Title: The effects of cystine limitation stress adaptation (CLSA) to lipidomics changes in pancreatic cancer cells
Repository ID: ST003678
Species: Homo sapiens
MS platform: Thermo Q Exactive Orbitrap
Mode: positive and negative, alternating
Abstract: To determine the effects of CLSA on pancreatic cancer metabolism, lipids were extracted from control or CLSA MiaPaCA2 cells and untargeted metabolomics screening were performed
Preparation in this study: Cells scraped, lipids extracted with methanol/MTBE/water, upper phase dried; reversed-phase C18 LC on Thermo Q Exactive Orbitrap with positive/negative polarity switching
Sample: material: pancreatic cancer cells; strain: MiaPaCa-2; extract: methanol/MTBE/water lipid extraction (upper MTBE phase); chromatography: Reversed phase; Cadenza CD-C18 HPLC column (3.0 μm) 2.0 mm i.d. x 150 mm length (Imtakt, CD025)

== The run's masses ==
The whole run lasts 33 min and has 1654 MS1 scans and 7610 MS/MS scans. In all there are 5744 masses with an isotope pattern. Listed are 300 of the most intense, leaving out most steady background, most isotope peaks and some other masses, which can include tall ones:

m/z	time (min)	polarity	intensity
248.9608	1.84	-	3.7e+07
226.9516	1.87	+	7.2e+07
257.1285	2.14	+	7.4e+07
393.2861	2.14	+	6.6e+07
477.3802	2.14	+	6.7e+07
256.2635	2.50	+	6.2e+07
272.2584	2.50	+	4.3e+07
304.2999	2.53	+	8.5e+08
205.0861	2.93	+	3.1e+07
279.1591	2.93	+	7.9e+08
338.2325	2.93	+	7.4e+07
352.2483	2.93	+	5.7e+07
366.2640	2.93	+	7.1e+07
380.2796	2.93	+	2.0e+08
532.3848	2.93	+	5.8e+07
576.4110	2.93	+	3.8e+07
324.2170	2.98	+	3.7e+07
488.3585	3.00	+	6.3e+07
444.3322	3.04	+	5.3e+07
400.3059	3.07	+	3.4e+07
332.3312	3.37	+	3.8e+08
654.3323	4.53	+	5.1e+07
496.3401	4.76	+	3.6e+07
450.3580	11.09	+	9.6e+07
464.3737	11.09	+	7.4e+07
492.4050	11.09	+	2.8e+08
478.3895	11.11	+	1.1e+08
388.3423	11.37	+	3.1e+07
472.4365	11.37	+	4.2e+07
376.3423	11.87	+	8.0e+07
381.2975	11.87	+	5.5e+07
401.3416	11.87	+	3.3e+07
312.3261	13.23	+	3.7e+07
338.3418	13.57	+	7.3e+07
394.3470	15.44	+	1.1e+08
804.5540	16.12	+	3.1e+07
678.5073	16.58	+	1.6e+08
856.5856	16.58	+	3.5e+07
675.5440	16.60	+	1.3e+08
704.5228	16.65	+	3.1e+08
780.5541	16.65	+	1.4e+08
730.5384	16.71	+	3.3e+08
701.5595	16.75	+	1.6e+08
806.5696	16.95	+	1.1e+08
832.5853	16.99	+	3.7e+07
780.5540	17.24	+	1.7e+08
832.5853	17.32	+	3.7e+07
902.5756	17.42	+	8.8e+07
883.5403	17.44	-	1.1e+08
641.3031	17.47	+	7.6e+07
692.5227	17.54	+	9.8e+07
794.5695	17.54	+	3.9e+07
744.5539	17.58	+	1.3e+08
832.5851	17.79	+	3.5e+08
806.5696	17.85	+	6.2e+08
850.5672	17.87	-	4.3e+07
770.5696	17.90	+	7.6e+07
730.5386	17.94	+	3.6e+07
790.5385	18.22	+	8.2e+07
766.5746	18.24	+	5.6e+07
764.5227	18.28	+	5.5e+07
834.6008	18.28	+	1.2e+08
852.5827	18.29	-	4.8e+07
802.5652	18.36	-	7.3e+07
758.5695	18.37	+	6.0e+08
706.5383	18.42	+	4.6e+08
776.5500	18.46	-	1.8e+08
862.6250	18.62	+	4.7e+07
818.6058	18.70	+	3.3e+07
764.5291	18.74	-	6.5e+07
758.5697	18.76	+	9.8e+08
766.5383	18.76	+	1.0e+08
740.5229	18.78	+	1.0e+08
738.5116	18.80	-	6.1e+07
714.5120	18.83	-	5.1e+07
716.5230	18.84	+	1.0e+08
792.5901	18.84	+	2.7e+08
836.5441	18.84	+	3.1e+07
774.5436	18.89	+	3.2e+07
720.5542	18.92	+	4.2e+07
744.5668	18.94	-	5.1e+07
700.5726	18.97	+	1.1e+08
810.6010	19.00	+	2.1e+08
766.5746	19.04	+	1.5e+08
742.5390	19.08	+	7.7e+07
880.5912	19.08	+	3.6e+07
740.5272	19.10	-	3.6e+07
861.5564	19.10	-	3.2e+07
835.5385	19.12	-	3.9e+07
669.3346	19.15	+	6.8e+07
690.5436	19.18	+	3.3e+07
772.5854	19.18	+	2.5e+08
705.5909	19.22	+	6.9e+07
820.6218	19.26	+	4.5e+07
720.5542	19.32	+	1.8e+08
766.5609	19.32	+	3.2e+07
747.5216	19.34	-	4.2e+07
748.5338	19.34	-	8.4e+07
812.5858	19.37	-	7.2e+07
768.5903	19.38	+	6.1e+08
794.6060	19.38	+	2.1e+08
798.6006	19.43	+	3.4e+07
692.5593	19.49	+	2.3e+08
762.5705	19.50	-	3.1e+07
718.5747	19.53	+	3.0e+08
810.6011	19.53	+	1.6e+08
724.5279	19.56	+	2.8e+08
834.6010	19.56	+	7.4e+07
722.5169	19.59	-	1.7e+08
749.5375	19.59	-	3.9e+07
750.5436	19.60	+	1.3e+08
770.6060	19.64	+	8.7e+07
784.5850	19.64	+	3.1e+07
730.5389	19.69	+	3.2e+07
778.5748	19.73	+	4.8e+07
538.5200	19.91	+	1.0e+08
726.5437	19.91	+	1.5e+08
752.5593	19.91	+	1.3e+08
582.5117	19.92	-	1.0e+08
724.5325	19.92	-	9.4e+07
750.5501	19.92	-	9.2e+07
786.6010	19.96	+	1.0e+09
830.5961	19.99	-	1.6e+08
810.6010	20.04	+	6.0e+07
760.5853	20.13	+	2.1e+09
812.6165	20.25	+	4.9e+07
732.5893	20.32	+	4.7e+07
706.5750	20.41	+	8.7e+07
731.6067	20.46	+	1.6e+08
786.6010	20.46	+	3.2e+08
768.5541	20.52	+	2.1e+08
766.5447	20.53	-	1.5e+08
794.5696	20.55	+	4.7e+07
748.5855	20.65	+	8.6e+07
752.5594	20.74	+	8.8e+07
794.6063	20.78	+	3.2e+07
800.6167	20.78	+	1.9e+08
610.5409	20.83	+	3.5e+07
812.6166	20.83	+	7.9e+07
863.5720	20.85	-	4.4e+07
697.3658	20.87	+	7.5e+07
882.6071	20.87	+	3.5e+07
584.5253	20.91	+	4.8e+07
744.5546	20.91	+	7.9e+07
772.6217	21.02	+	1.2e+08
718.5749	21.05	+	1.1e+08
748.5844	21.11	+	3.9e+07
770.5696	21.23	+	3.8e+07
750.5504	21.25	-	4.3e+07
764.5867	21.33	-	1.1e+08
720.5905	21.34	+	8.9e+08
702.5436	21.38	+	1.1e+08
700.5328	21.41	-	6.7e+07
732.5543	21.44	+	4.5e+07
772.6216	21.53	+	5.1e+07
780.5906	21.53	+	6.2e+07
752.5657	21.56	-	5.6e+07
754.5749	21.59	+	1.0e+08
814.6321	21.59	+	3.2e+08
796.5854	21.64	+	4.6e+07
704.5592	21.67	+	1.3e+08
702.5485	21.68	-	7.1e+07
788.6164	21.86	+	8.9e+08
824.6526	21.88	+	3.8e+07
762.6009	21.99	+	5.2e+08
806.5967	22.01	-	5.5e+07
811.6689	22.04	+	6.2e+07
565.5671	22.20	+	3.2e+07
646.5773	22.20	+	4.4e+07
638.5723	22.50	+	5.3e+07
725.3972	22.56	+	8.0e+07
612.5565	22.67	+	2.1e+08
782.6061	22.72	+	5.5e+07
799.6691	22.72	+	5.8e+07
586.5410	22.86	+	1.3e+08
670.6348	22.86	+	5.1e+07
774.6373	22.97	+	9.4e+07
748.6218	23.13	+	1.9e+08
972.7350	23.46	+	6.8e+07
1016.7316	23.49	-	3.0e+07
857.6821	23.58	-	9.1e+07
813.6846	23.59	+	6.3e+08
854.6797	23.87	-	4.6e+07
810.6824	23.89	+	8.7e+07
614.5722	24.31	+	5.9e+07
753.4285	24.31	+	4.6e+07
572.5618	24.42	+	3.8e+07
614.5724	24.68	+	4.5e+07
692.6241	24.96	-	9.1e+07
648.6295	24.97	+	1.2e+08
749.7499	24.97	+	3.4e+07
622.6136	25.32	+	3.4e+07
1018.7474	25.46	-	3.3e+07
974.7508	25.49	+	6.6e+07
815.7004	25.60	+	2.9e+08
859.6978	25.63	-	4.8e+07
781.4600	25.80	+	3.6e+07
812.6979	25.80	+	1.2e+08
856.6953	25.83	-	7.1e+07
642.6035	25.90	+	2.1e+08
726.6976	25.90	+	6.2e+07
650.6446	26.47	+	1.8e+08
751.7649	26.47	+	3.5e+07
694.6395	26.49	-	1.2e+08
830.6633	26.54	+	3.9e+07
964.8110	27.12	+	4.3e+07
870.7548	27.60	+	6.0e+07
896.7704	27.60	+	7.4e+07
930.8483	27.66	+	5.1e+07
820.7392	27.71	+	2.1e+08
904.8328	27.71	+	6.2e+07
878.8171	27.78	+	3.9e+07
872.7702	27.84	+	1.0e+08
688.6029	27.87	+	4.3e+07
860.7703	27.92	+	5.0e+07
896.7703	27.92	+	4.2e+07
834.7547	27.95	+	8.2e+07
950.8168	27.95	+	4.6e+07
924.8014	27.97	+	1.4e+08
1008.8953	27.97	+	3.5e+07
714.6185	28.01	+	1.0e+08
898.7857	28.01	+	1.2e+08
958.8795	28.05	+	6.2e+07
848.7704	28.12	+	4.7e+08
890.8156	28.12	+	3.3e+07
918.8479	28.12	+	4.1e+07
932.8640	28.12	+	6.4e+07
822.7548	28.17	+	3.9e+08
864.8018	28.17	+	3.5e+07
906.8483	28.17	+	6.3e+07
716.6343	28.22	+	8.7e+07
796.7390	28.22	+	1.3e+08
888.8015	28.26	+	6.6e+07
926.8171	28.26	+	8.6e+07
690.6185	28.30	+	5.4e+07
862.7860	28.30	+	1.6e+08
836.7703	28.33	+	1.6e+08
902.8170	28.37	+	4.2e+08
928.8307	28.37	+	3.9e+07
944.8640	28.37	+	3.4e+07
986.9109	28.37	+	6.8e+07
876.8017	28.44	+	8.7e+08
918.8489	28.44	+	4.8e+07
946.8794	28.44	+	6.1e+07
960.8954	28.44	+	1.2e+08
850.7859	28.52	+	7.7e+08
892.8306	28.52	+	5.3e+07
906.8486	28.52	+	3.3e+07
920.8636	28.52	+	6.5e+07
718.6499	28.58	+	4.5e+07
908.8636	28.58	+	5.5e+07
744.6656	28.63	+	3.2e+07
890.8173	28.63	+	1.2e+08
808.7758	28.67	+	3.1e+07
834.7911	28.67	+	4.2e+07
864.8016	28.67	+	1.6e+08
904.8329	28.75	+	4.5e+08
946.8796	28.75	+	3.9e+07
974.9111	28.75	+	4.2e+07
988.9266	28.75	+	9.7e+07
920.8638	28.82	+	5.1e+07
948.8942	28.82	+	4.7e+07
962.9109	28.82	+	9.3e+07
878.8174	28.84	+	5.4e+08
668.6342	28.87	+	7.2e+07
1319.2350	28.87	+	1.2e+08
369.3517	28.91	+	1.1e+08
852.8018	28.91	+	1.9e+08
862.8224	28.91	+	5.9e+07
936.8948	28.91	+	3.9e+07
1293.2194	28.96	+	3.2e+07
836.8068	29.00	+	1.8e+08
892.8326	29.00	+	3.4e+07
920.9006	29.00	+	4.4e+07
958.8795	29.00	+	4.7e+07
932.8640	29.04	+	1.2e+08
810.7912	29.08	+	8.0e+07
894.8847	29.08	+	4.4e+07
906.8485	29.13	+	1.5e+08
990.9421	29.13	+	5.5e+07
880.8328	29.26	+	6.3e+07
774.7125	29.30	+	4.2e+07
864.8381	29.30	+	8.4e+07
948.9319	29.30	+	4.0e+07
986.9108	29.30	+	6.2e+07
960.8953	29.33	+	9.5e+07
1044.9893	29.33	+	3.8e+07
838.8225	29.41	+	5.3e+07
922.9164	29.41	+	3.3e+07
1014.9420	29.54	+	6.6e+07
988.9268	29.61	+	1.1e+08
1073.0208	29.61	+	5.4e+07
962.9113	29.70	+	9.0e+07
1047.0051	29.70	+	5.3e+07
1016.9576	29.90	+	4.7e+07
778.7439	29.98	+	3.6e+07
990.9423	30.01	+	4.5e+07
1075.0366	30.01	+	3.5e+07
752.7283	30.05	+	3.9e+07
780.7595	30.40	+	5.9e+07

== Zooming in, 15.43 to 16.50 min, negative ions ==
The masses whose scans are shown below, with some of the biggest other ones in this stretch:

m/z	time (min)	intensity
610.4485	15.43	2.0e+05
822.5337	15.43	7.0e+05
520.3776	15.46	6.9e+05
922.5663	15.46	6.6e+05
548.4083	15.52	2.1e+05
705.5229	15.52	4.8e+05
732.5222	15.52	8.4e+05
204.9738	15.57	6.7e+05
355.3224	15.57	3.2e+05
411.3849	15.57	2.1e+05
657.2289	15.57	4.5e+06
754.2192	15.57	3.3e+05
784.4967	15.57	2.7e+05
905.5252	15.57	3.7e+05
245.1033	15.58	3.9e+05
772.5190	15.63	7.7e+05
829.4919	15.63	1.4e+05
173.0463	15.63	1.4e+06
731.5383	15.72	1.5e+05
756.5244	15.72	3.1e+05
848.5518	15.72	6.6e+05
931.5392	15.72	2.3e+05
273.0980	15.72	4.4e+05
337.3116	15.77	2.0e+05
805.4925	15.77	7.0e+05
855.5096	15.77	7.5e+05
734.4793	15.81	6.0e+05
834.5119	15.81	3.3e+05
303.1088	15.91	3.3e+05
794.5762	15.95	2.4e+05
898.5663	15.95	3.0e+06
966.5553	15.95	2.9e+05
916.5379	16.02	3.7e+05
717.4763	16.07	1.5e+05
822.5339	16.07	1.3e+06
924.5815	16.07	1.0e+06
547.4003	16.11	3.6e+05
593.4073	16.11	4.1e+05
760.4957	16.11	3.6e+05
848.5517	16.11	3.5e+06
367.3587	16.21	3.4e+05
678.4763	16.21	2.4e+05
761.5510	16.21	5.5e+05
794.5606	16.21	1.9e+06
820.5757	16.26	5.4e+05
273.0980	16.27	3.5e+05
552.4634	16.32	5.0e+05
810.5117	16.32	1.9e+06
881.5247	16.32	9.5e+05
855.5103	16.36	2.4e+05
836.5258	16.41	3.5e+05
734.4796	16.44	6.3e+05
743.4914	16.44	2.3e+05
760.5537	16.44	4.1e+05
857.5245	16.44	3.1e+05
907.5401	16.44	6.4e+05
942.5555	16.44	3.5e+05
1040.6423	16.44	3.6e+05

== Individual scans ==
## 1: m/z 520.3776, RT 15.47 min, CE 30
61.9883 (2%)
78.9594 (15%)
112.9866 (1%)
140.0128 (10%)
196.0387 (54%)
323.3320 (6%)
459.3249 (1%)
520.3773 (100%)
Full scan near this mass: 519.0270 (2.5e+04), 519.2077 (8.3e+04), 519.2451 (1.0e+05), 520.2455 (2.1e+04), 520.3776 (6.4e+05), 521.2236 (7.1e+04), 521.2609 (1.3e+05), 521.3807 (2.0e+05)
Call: Composition C27H55NO6P-; not identified further.
Assigned peaks:
- 520.3773 = precursor
- 323.3320 = C22H43O-
- 196.0387 = C5H11NO5P-
- 140.0128 = C2H7NO4P-
- 78.9594 = O3P-

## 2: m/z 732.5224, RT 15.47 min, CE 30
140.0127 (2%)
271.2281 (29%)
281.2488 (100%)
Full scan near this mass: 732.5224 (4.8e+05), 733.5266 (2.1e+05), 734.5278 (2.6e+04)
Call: Formula candidates: C39H75NO9P-, score 0.46.

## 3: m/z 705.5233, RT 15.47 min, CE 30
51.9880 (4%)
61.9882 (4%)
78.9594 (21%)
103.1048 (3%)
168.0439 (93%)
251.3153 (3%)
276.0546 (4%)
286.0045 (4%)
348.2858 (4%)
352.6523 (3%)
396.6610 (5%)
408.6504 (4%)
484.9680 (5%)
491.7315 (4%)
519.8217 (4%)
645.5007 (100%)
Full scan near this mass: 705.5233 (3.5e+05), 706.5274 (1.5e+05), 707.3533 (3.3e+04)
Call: Lipid: SM 31:1;O2 (C36H73N2O6P, [M+HCOO]-).
Assigned peaks:
- 645.5007 = C35H70N2O6P- loss of C2H4O2
- 168.0439 = C4H11NO4P-
- 78.9594 = O3P-

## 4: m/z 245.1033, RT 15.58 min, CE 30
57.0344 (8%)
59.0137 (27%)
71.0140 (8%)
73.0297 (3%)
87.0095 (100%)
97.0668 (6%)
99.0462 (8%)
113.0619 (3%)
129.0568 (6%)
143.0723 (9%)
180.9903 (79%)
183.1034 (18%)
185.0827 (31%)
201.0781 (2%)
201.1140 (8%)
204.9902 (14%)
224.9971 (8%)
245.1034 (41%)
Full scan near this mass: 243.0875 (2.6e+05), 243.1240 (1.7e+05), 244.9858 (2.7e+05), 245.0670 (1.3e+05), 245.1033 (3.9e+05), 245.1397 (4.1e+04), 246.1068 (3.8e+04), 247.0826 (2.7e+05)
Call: Composition C11H17O6-; not identified further.
Assigned peaks:
- 245.1034 = precursor
- 201.1140 = C10H17O4- loss of CO2
- 185.0827 = C9H13O4- loss of C2H4O2
- 183.1034 = C10H15O3- loss of CH2O3
- 143.0723 = C7H11O3-
- 129.0568 = C6H9O3-
- 99.0462 = C5H7O2-
- 97.0668 = C6H9O-
- 87.0095 = C3H3O3-
- 71.0140 = C3H3O2-
- 59.0137 = C2H3O2-
- 57.0344 = C3H5O-

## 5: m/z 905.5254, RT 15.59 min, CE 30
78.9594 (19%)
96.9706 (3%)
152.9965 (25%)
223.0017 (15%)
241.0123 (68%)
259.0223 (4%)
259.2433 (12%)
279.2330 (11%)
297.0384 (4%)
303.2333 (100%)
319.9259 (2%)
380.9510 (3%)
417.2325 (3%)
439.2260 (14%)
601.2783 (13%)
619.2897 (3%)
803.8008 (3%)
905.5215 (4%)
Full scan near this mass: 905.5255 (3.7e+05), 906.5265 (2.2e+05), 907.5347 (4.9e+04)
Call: Likely formula C49H79O13P ([M-H]-, ion C49H78O13P-). Class: Glycerophospholipids.
Assigned peaks:
- 905.5215 = precursor
- 601.2783 = C29H46O11P-
- 439.2260 = C23H36O6P-
- 303.2333 = C20H31O2-
- 279.2330 = C18H31O2-
- 259.2433 = C19H31-
- 241.0123 = C6H10O8P-
- 223.0017 = C6H8O7P-
- 152.9965 = C3H6O5P-
- 78.9594 = O3P-

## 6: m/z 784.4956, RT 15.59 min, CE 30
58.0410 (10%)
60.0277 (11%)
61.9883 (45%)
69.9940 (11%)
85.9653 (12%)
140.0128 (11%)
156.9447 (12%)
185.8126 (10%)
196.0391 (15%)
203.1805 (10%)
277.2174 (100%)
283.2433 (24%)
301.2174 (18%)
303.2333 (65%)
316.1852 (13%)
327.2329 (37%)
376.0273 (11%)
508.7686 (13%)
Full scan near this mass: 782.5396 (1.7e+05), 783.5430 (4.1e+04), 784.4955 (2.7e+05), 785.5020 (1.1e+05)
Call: [M-H]- of PE 40:9, C45H72NO8P (rule-based lipid annotation). Sum composition; the individual chains are not resolved.
Assigned peaks:
- 327.2329 = C22H31O2-
- 303.2333 = C20H31O2-
- 301.2174 = C20H29O2-
- 283.2433 = C21H31-
- 277.2174 = C18H29O2-
- 203.1805 = C15H23-
- 196.0391 = C5H11NO5P-
- 140.0128 = C2H7NO4P-
- 69.9940 = C2NO2-

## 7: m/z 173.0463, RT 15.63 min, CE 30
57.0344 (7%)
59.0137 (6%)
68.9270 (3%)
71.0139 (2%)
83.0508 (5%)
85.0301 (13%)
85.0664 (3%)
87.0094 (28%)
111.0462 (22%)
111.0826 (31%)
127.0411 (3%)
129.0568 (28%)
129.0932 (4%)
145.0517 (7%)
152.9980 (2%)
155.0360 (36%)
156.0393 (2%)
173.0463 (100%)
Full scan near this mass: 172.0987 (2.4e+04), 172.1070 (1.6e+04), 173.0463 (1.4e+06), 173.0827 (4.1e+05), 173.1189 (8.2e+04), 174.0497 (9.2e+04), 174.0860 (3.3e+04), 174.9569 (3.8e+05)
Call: Composition C7H9O5-; not identified further.
Assigned peaks:
- 173.0463 = precursor
- 155.0360 = C7H7O4- loss of H2O
- 145.0517 = C6H9O4- loss of CO
- 129.0568 = C6H9O3- loss of CO2
- 127.0411 = C6H7O3- loss of CH2O2
- 111.0462 = C6H7O2- loss of CH2O3
- 87.0094 = C3H3O3- loss of C4H6O2
- 85.0664 = C5H9O- loss of C2O4
- 85.0301 = C4H5O2- loss of C3H4O3
- 83.0508 = C5H7O- loss of C2H2O4
- 71.0139 = C3H3O2-
- 59.0137 = C2H3O2-
- 57.0344 = C3H5O-

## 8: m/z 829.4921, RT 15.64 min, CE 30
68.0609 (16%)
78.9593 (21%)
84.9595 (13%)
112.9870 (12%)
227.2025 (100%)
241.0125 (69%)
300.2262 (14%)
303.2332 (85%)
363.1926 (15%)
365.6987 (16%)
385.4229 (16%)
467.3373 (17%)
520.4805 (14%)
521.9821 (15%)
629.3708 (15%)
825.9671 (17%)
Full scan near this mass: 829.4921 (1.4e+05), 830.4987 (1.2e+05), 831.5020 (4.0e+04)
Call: Fragments are those of a phosphatidylinositol. Mass fits PI 14:0_20:4, C43H75O13P, as [M-H]-. Chain lengths come from the fragments; sn-positions and double-bond positions are open.
Assigned peaks:
- 629.3708 = C29H58O12P-
- 467.3373 = C27H47O6-
- 303.2332 = C20H31O2-
- 241.0125 = C6H10O8P-
- 227.2025 = C14H27O2-
- 78.9593 = O3P-

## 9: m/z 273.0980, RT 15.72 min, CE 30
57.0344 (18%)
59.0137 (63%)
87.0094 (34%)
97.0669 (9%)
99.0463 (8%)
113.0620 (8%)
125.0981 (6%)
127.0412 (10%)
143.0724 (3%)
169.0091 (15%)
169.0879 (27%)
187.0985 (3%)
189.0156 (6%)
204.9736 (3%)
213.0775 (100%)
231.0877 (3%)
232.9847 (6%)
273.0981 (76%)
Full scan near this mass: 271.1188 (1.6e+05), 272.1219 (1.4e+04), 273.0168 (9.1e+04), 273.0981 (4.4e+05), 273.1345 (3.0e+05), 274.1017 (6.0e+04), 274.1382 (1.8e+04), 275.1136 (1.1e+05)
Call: Composition C12H17O7-; not identified further.
Assigned peaks:
- 273.0981 = precursor
- 213.0775 = C10H13O5- loss of C2H4O2
- 169.0879 = C9H13O3-
- 127.0412 = C6H7O3-
- 125.0981 = C8H13O-
- 97.0669 = C6H9O-
- 87.0094 = C3H3O3-
- 59.0137 = C2H3O2-
- 57.0344 = C3H5O-

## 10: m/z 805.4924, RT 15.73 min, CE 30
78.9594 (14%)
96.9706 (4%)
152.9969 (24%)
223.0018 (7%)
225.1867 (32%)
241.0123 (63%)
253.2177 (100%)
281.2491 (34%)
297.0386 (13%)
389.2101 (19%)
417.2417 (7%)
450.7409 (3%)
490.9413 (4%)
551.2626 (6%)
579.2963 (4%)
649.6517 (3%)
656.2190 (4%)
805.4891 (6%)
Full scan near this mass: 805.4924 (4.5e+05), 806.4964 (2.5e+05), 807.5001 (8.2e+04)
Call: Lipid: PI 16:1_16:1 (C41H75O13P, [M-H]-). Double-bond positions are not determined.
Assigned peaks:
- 805.4891 = precursor
- 551.2626 = C25H44O11P-
- 417.2417 = C21H38O6P-
- 389.2101 = C19H34O6P-
- 297.0386 = C9H14O9P-
- 281.2491 = C18H33O2-
- 253.2177 = C16H29O2-
- 241.0123 = C6H10O8P-
- 225.1867 = C14H25O2-
- 223.0018 = C6H8O7P-
- 152.9969 = C3H6O5P-
- 78.9594 = O3P-

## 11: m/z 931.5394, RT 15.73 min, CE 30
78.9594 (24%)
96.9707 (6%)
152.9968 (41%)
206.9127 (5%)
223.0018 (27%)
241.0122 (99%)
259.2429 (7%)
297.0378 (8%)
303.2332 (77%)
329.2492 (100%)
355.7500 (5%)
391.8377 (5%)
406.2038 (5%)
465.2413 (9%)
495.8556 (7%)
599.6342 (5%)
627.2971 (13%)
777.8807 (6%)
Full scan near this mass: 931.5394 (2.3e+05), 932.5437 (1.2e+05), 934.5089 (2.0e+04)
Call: The fragments point to phosphatidylinositol: PI 20:4_22:5, C51H81O13P, [M-H]-.
Assigned peaks:
- 627.2971 = C31H48O11P-
- 465.2413 = C25H38O6P-
- 329.2492 = C22H33O2-
- 303.2332 = C20H31O2-
- 297.0378 = C9H14O9P-
- 259.2429 = C19H31-
- 241.0122 = C6H10O8P-
- 223.0018 = C6H8O7P-
- 152.9968 = C3H6O5P-
- 78.9594 = O3P-

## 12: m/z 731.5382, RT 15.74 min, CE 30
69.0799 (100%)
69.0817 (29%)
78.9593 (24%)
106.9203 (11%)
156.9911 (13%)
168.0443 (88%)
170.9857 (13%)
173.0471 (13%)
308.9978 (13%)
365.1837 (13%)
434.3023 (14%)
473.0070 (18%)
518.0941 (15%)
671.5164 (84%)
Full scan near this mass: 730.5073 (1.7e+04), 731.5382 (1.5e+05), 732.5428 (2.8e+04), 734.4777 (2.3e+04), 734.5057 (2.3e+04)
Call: sphingomyelin; SM 33:2;O2; C38H75N2O6P; [M+HCOO]-.
Assigned peaks:
- 671.5164 = C37H72N2O6P- loss of C2H4O2
- 365.1837 = C15H30N2O6P-
- 170.9857 = C6H4O4P-
- 156.9911 = C2H6O6P-
- 78.9593 = O3P-

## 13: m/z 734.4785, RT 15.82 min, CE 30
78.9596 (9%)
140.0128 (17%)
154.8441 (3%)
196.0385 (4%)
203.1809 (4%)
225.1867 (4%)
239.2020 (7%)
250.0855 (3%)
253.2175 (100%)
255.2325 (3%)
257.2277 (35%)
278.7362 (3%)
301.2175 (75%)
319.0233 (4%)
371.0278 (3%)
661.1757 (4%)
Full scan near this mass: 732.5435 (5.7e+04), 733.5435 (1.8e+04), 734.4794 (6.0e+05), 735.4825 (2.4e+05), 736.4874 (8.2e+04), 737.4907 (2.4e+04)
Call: PE 16:1_20:5, C41H70NO8P, [M-H]-; phosphatidylethanolamine by its class-specific fragments.
Assigned peaks:
- 301.2175 = C20H29O2-
- 257.2277 = C19H29-
- 253.2175 = C16H29O2-
- 239.2020 = C15H27O2-
- 203.1809 = C15H23-
- 196.0385 = C5H11NO5P-
- 140.0128 = C2H7NO4P-
- 78.9596 = O3P-

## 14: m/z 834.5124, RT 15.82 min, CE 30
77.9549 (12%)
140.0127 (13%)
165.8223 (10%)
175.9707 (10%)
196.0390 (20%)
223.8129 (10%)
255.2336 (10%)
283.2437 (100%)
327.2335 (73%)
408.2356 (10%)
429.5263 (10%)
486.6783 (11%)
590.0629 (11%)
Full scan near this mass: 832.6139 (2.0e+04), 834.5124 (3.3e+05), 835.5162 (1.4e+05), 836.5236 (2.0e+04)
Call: Lipid: PE 22:6_22:6 (C49H74NO8P, [M-H]-). Double-bond positions are not determined.
Assigned peaks:
- 408.2356 = C29H30NO-
- 327.2335 = C22H31O2-
- 283.2437 = C21H31-
- 255.2336 = C16H31O2-
- 196.0390 = C5H11NO5P-
- 140.0127 = C2H7NO4P-

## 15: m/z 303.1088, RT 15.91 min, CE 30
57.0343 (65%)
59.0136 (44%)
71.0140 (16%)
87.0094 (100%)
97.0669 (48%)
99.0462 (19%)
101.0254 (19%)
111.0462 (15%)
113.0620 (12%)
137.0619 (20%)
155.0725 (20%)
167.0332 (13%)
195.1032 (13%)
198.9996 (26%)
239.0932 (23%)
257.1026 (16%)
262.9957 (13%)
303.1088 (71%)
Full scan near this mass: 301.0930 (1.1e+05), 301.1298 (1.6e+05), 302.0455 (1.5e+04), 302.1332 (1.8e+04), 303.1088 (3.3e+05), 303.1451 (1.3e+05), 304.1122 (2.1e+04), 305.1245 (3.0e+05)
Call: Losses from the precursor: CH2O2 to 257.1026, CH2O2 + H2O to 239.0932. Small ions: 87.0094 C3H3O3-, 71.0140 C3H3O2-, 59.0136 C2H3O2-, 57.0343 C3H5O-.

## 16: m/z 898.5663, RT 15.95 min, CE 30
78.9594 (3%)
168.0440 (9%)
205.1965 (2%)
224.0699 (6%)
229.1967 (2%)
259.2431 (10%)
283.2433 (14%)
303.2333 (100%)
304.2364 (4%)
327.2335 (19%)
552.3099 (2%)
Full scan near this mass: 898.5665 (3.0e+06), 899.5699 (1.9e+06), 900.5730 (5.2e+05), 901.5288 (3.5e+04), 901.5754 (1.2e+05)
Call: Likely formula C50H80NO8P ([M+HCOO]-, ion C51H81NO10P-).
Assigned peaks:
- 327.2335 = C22H31O2-
- 303.2333 = C20H31O2-
- 283.2433 = C21H31-
- 259.2431 = C19H31-
- 224.0699 = C7H15NO5P-
- 168.0440 = C4H11NO4P-

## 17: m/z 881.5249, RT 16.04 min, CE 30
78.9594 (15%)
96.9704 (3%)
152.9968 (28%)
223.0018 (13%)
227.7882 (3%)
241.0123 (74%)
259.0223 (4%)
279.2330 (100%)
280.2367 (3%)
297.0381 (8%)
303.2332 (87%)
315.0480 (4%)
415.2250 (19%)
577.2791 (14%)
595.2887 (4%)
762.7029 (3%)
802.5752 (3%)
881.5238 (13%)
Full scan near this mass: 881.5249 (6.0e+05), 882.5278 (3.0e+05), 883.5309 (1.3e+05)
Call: Likely formula C47H79O13P ([M-H]-, ion C47H78O13P-). Class: Glycerophospholipids.
Assigned peaks:
- 881.5238 = precursor
- 595.2887 = C27H48O12P-
- 577.2791 = C27H46O11P-
- 415.2250 = C21H36O6P-
- 315.0480 = C9H16O10P-
- 303.2332 = C20H31O2-
- 297.0381 = C9H14O9P-
- 279.2330 = C18H31O2-
- 241.0123 = C6H10O8P-
- 223.0018 = C6H8O7P-
- 152.9968 = C3H6O5P-
- 78.9594 = O3P-

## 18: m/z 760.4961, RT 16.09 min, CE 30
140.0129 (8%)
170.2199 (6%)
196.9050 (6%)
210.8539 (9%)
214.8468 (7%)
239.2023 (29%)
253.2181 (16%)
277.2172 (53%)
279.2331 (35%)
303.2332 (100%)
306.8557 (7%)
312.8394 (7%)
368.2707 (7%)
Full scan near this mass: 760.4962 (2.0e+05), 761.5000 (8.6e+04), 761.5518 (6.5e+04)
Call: [M-H]- of PE 18:3_20:4, C43H72NO8P (rule-based lipid annotation). Double-bond positions are not determined.
Assigned peaks:
- 303.2332 = C20H31O2-
- 279.2331 = C18H31O2-
- 277.2172 = C18H29O2-
- 253.2181 = C16H29O2-
- 239.2023 = C15H27O2-
- 140.0129 = C2H7NO4P-

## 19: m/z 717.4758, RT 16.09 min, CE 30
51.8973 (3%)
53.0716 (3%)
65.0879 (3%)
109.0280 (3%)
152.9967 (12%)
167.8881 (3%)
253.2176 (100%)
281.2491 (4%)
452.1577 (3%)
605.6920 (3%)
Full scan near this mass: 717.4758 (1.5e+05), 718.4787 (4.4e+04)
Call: The fragments point to phosphatidylglycerol (or its isomer BMP): PG 16:1_16:1, C38H71O10P, [M-H]-. Double-bond positions are not determined.
Assigned peaks:
- 253.2176 = C16H29O2-
- 152.9967 = C3H6O5P-

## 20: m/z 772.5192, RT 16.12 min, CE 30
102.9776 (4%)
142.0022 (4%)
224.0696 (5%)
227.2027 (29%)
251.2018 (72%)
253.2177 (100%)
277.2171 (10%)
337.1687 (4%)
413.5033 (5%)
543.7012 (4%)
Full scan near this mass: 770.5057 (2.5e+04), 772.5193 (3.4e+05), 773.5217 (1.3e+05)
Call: Likely formula C40H74NO8P ([M+HCOO]-, ion C41H75NO10P-). Class: Glycerophospholipids.
Assigned peaks:
- 277.2171 = C18H29O2-
- 253.2177 = C16H29O2-
- 251.2018 = C16H27O2-
- 227.2027 = C14H27O2-
- 224.0696 = C7H15NO5P-

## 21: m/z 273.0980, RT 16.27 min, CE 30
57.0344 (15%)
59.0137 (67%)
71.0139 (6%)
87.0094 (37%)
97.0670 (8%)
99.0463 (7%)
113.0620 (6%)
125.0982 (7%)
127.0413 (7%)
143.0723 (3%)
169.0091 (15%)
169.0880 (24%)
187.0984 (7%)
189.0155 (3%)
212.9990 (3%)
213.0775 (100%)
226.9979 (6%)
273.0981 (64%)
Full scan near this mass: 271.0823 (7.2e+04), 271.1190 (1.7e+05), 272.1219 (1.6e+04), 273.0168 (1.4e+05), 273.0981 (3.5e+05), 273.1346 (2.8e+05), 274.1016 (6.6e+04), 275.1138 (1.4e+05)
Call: Composition C12H17O7-; not identified further.
Assigned peaks:
- 273.0981 = precursor
- 213.0775 = C10H13O5- loss of C2H4O2
- 187.0984 = C9H15O4- loss of C3H2O3
- 169.0880 = C9H13O3-
- 125.0982 = C8H13O-
- 97.0670 = C6H9O-
- 87.0094 = C3H3O3-
- 71.0139 = C3H3O2-
- 59.0137 = C2H3O2-
- 57.0344 = C3H5O-

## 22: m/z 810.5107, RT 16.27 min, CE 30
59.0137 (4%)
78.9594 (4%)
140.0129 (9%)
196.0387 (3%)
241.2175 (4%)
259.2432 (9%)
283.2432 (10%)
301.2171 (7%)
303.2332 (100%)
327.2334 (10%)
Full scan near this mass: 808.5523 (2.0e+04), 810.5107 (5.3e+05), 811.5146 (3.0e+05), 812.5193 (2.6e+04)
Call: Lipid: PE 20:4_22:6 (C47H74NO8P, [M-H]-).
Assigned peaks:
- 327.2334 = C22H31O2-
- 303.2332 = C20H31O2-
- 301.2171 = C20H29O2-
- 283.2432 = C21H31-
- 259.2432 = C19H31-
- 140.0129 = C2H7NO4P-

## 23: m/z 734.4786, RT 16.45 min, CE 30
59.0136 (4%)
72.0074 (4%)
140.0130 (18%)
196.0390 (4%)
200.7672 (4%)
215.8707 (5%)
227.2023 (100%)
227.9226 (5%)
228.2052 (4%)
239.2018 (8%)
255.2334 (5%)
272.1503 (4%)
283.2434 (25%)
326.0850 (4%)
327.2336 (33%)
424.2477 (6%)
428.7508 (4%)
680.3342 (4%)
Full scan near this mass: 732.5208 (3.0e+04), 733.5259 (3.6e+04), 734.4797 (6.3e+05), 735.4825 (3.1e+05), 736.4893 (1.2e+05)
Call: Fragments are those of a phosphatidylethanolamine. Mass fits PE 14:0_22:6, C41H70NO8P, as [M-H]-. Double-bond positions are not determined.
Assigned peaks:
- 424.2477 = C19H39NO7P-
- 327.2336 = C22H31O2-
- 283.2434 = C21H31-
- 255.2334 = C16H31O2-
- 239.2018 = C15H27O2-
- 227.2023 = C14H27O2-
- 140.0130 = C2H7NO4P-

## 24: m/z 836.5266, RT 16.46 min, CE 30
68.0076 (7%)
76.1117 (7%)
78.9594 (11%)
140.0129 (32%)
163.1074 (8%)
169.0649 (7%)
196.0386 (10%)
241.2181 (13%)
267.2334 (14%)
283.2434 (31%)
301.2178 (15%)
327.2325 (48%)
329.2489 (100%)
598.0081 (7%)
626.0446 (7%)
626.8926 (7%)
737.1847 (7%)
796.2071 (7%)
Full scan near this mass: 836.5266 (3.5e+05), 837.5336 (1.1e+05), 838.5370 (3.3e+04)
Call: phosphatidylethanolamine; PE 22:5_22:6; C49H76NO8P; [M-H]-. Chain lengths come from the fragments; sn-positions and double-bond positions are open.
Assigned peaks:
- 329.2489 = C22H33O2-
- 301.2178 = C20H29O2-
- 283.2434 = C21H31-
- 267.2334 = C17H31O2-
- 241.2181 = C15H29O2-
- 196.0386 = C5H11NO5P-
- 140.0129 = C2H7NO4P-
- 78.9594 = O3P-

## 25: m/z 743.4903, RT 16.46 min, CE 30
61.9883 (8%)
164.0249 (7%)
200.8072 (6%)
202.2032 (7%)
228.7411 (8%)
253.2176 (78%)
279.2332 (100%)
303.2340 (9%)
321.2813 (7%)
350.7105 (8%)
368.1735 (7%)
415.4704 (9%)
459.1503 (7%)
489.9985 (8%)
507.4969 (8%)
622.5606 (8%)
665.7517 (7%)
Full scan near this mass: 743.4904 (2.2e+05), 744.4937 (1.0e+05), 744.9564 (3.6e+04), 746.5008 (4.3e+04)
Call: Likely formula C40H73O10P ([M-H]-, ion C40H72O10P-). Class: Glycerophospholipids. A better scan would help confirm this.
Assigned peaks:
- 321.2813 = C21H37O2-
- 303.2340 = C20H31O2-
- 279.2332 = C18H31O2-
- 253.2176 = C16H29O2-

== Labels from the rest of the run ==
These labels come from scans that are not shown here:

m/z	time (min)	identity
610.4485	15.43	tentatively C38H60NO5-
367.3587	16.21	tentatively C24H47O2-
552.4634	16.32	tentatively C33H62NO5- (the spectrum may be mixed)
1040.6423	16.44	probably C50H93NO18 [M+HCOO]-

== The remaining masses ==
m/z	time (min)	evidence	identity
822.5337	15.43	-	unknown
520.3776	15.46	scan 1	C27H55NO6P-
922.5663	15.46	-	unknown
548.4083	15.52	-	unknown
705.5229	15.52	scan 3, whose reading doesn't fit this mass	unknown
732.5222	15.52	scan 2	unknown
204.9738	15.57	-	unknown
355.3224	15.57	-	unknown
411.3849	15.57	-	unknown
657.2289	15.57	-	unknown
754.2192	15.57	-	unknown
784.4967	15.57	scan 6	PE 40:9, C45H72NO8P [M-H]-
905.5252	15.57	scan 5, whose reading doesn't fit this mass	unknown
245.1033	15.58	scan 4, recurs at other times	C11H17O6- (perhaps background, or a peak's tail)
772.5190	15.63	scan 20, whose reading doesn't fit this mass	unknown
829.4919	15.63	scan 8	PI 14:0_20:4, C43H75O13P [M-H]-
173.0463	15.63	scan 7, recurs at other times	C7H9O5- (perhaps background, or a peak's tail)
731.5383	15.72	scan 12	SM 33:2;O2, C38H75N2O6P [M+HCOO]-
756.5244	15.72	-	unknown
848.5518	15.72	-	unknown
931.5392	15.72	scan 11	PI 20:4_22:5, C51H81O13P [M-H]-
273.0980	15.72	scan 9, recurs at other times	C12H17O7- (perhaps background, or a peak's tail)
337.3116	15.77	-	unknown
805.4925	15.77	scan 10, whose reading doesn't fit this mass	unknown
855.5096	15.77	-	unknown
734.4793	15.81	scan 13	PE 16:1_20:5, C41H70NO8P [M-H]-
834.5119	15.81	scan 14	PE 22:6_22:6, C49H74NO8P [M-H]-
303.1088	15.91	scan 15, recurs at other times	unknown (perhaps background, or a peak's tail)
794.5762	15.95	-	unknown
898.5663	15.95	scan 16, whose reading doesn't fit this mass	unknown
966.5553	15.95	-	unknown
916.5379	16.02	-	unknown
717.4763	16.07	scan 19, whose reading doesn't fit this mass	unknown
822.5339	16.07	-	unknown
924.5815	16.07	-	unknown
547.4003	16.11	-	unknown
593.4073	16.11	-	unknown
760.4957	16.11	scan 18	PE 18:3_20:4, C43H72NO8P [M-H]-
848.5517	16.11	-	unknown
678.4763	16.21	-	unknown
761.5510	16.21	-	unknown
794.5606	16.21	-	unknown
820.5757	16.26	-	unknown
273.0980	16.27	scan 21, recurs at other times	C12H17O7- (perhaps background, or a peak's tail)
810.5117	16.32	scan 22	PE 20:4_22:6, C47H74NO8P [M-H]-
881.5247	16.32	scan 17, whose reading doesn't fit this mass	unknown
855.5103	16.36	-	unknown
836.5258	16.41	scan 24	PE 22:5_22:6, C49H76NO8P [M-H]-
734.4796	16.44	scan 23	PE 14:0_22:6, C41H70NO8P [M-H]-
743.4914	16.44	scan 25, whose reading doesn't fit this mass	unknown
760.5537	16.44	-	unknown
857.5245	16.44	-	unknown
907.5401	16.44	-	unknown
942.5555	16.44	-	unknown